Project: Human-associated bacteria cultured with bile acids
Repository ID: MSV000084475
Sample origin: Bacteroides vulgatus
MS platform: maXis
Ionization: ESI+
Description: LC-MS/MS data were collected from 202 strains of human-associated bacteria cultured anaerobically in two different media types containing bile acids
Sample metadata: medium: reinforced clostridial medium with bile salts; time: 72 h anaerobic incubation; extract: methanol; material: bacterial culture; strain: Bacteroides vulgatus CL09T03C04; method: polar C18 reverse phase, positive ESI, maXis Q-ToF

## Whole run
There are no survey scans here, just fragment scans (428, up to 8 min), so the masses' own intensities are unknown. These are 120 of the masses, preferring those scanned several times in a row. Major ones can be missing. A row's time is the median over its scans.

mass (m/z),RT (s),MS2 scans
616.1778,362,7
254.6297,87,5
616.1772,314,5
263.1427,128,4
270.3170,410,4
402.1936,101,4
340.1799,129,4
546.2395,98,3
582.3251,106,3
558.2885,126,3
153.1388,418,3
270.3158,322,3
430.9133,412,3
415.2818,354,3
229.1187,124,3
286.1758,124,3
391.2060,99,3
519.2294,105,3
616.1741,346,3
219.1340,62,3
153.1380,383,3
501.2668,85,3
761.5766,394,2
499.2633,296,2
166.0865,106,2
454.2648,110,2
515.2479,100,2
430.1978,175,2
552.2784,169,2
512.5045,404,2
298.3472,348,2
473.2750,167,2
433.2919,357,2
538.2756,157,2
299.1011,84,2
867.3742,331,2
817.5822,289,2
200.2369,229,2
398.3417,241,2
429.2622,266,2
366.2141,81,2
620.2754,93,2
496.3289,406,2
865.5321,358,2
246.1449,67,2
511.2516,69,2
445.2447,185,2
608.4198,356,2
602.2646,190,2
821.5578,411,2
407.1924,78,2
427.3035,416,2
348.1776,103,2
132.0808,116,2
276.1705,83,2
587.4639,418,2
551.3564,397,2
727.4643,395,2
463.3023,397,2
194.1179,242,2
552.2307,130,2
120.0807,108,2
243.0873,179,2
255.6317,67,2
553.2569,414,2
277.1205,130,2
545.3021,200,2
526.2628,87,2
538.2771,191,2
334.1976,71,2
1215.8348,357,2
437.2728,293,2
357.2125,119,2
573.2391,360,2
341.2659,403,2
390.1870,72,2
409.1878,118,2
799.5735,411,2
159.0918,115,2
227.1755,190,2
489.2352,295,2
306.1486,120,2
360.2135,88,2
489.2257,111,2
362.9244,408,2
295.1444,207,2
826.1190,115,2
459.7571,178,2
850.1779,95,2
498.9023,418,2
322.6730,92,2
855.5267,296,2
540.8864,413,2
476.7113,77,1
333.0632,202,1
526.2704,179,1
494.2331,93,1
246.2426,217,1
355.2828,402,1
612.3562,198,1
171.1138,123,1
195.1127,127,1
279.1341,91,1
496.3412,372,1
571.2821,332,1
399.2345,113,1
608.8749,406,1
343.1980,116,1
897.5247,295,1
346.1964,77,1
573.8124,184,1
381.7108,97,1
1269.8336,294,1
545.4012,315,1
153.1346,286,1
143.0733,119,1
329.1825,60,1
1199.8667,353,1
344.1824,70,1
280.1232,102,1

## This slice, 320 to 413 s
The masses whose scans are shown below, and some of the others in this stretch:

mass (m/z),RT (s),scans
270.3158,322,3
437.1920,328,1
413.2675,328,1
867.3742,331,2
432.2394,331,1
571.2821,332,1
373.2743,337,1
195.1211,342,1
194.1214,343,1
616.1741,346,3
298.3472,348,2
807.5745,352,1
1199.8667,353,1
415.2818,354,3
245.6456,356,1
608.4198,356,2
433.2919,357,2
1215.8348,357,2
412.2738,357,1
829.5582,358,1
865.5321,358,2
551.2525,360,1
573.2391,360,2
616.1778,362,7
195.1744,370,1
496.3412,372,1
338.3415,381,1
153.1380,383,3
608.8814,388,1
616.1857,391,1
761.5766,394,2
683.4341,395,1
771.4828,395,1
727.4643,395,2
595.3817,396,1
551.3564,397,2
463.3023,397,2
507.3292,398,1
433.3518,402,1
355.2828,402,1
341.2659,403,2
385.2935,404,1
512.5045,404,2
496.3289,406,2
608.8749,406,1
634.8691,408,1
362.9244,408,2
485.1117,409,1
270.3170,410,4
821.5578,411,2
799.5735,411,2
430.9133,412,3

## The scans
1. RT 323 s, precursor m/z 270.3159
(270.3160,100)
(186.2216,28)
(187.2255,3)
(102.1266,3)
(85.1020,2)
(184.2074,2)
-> Composition C18H40N+; not identified further. Estimated probability 0.98. Likely class: Organonitrogen compounds. This scan alone may not settle the call.
Assigned peaks:
270.3160: C18H40N+ (precursor)
186.2216: C12H28N+ (loss of C6H12)
85.1020: C6H13+

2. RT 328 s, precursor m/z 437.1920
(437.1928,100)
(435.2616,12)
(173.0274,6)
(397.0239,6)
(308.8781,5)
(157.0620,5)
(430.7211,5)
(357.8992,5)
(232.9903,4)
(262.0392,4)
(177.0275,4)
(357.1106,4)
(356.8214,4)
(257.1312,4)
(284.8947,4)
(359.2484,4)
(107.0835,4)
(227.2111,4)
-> Best ion formula, uncertain: C24H30NaO6+. This scan alone may not settle the call.

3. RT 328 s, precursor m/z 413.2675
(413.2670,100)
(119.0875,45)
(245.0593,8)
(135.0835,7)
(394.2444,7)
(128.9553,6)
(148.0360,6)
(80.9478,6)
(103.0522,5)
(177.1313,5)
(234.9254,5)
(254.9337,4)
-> Best ion formula, uncertain: C24H38NaO4+. This scan alone may not settle the call.

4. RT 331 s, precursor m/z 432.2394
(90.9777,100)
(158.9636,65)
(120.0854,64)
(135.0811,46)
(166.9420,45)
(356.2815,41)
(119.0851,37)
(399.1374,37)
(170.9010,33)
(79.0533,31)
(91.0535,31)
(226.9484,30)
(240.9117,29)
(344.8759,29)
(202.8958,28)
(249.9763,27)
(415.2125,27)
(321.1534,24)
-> Best ion formula, uncertain: C24H34NO6+. Another ion of the same compound would help confirm this. Some main peaks are unassigned, so the spectrum may be mixed.

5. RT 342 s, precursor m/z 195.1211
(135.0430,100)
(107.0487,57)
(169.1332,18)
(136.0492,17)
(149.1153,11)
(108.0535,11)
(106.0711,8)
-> Composition C11H16NO2+; not identified further. What was isolated is the M+1 isotope of that ion. Estimated probability 0.98.

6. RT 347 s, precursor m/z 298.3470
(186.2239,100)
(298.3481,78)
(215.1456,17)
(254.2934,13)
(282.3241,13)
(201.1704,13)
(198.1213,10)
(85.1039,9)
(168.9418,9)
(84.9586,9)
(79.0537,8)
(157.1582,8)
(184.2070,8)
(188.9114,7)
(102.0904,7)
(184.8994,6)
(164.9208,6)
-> Best ion formula, uncertain: C20H44N+. Some main peaks are unassigned, so the spectrum may be mixed.

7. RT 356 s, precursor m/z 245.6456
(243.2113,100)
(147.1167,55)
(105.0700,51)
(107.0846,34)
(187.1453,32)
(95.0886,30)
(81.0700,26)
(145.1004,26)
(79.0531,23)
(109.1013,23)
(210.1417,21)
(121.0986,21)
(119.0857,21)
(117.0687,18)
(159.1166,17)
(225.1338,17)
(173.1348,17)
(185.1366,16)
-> Not annotated.

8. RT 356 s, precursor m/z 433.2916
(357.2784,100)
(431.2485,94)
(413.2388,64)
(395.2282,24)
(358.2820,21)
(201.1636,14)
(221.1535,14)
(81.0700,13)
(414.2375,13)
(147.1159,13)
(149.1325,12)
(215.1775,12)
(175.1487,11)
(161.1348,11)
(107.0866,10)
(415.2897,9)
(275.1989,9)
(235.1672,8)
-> Composition C24H42NaO5+; not identified further. Another ion of the same compound would help confirm this.

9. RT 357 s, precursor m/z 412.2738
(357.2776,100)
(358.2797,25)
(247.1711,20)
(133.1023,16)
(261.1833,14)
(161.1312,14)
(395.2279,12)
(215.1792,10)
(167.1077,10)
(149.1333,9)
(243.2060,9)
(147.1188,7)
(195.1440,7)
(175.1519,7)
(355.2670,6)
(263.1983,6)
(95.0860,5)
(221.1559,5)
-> Small ions: 149.1333 C11H17+, 95.0860 C7H11+.

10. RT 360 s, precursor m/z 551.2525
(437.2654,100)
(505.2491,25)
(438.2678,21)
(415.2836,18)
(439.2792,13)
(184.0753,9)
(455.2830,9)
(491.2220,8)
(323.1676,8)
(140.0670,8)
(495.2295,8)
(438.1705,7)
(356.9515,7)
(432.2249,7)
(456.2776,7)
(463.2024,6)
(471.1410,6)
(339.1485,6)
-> Losses from the precursor: CH2O2 to 505.2491. Tentative formulas, best first: C26H39N4O7S+, score 0.10.

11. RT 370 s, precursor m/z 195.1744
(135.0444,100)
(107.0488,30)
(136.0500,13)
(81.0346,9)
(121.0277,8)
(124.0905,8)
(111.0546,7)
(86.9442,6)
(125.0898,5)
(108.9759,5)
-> Composition C13H23O+; not identified further. This scan alone may not settle the call. Some main peaks are unassigned, so the spectrum may be mixed.

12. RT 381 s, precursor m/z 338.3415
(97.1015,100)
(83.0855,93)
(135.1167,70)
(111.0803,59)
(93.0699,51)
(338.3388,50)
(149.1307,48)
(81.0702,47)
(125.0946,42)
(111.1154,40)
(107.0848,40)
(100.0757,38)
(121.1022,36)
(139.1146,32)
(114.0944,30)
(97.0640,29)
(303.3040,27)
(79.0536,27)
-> Losses from the precursor: H2O + NH3 to 303.3040. Small ions: 135.1167 C10H15+, 107.0848 C8H11+, 97.1015 C7H13+, 93.0699 C7H9+, 83.0855 C6H11+, 81.0702 C6H9+, 79.0536 C6H7+. Tentative formulas, best first: C22H44NO+, score 0.49.

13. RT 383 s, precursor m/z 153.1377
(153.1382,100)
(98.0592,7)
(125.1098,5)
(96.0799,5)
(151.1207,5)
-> Best ion formula, uncertain: C9H17N2+. This scan alone may not settle the call.

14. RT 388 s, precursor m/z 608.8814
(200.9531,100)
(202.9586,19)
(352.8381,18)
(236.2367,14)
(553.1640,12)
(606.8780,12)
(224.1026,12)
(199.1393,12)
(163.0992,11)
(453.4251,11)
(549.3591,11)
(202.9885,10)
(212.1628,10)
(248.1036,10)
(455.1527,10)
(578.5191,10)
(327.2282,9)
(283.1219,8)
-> Reads as inorganic or metal-containing ion. This scan alone may not settle the call. Estimated probability 0.77.

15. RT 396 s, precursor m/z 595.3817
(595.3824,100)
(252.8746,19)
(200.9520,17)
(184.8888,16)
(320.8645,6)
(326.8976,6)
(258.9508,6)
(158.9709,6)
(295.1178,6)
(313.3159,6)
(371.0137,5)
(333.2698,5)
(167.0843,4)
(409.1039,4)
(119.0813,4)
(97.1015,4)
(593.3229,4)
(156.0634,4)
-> Small ions: 119.0813 C4H11N2O2+, 97.1015 C7H13+.

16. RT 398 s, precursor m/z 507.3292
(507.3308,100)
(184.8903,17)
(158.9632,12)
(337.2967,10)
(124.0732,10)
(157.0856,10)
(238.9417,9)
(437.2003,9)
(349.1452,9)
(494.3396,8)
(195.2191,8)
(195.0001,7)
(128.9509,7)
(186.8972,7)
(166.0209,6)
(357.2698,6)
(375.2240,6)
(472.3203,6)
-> Best ion formula, uncertain: C29H47O7+. This scan alone may not settle the call.

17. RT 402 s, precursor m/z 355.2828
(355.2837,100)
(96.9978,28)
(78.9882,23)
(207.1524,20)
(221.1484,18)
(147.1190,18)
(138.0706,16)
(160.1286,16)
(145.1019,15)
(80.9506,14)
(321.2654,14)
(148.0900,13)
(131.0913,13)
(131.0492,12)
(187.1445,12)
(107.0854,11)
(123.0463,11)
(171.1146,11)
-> Best ion formula, uncertain: C21H39O4+. This scan alone may not settle the call. Some main peaks are unassigned, so the spectrum may be mixed.

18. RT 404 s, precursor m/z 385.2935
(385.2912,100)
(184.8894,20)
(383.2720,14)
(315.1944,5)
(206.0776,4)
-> Reads as siloxane background ion. This scan alone may not settle the call. Estimated probability 0.90.

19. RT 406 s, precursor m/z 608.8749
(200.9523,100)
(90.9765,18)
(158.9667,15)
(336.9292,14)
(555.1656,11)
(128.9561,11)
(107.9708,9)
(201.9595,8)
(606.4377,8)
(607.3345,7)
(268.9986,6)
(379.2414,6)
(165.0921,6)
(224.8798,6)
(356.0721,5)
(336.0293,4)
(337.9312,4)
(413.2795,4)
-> Reads as inorganic or metal-containing ion. This scan alone may not settle the call. Estimated probability 0.74.

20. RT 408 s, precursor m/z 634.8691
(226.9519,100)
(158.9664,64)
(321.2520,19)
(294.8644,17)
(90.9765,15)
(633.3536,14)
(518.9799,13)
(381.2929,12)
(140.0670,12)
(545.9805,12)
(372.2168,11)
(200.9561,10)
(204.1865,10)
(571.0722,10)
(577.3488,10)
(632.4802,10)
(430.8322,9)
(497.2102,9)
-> Reads as inorganic or metal-containing ion. This scan alone may not settle the call. Estimated probability 0.77.

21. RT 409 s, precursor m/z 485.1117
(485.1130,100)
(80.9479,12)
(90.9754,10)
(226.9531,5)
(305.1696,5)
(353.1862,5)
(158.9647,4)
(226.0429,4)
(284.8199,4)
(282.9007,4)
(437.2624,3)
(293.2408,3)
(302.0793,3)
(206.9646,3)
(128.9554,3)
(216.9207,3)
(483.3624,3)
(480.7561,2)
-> Best ion formula, uncertain: C23H21F3N2NaO3S+. Another ion of the same compound would help confirm this.

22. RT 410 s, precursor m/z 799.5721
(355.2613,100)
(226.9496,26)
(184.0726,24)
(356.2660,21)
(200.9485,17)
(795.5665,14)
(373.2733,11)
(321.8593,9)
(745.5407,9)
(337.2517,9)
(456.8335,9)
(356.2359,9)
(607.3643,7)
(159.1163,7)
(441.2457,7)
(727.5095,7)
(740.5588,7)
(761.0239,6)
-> Ion C48H79O9+, likely [M+H]+ of C48H78O9; structure open. Estimated probability 0.74.
Ranked candidates for C48H78O9 [M+H]+:
0.32 CC(CCC(=O)OC1CCC2(C)C(C1)CC(O)C1C2CC(O)C2(C)C(C(C)CCC(=O)O)CCC12)C1CCC2C3C(O)CC4CC(O)CCC4(C)C3CC(O)C12C
0.04 CC(CCC(=O)OC(=O)CCC(C)C1CCC2C3C(O)CC4CC(O)CCC4(C)C3CC(O)C12C)C1CCC2C3C(O)CC4CC(O)CCC4(C)C3CC(O)C12C
0.64 something else
Assigned peaks:
745.5407: C48H73O6+ (loss of 3 H2O)
441.2457: C23H37O8+
373.2733: C24H37O3+
355.2613: C24H35O2+
337.2517: C24H33O+
159.1163: C12H15+

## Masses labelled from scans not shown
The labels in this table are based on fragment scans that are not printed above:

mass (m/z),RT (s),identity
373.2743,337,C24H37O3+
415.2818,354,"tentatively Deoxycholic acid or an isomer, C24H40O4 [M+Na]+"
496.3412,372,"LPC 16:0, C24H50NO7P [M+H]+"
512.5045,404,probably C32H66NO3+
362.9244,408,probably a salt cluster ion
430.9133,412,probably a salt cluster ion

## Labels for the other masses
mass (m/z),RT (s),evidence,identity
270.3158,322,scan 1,probably C18H40N+
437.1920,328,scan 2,tentatively C24H30NaO6+
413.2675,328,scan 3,tentatively C24H38NaO4+
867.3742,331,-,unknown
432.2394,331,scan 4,tentatively C24H34NO6+ (the spectrum may be mixed)
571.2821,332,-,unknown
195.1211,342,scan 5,perhaps an isotope peak of C11H16NO2+
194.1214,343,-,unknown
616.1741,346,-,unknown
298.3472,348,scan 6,tentatively C20H44N+ (the spectrum may be mixed)
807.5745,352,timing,probably [2M+Na]+ of the molecule that gives 415.2818 (tentatively Deoxycholic acid or an isomer)
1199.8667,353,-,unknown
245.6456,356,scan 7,unknown
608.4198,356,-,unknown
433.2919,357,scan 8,probably C24H42NaO5+
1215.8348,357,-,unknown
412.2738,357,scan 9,unknown
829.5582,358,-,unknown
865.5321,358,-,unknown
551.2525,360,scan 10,unknown
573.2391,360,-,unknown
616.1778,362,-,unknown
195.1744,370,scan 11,probably C13H23O+ (the spectrum may be mixed)
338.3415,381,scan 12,unknown
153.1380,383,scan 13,tentatively C9H17N2+
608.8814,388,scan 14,probably an inorganic or metal-containing ion
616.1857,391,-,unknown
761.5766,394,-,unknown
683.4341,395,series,"likely an ethoxylated polymer, one of a series 44.026 Da apart in neutral mass"
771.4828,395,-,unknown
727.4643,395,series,"likely an ethoxylated polymer, one of a series 44.026 Da apart in neutral mass"
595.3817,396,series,"likely an ethoxylated polymer, one of a series 44.026 Da apart in neutral mass"
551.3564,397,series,"likely an ethoxylated polymer, one of a series 44.026 Da apart in neutral mass"
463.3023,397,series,"likely an ethoxylated polymer, one of a series 44.026 Da apart in neutral mass"
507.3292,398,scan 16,"tentatively C29H47O7+, in a PEG-type series, so probably a contaminant"
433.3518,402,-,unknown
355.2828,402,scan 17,tentatively C21H39O4+ (the spectrum may be mixed)
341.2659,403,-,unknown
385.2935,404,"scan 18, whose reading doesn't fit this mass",unknown
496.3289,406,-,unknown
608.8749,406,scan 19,probably an inorganic or metal-containing ion
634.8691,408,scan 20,probably an inorganic or metal-containing ion
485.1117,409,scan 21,tentatively C23H21F3N2NaO3S+
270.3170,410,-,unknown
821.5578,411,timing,probably [M+Na]+ of the molecule that gives 799.5735 (C48H78O9)
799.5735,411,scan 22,probably C48H78O9 [M+H]+

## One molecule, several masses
- At 354 s, 2 masses probably come from one molecule, tentatively Deoxycholic acid or an isomer (C24H40O4): 415.2818 [M+Na]+ and 807.5745 [2M+Na]+.
- At 411 s, 2 masses probably come from one molecule, C48H78O9: 799.5735 [M+H]+ and 821.5578 [M+Na]+.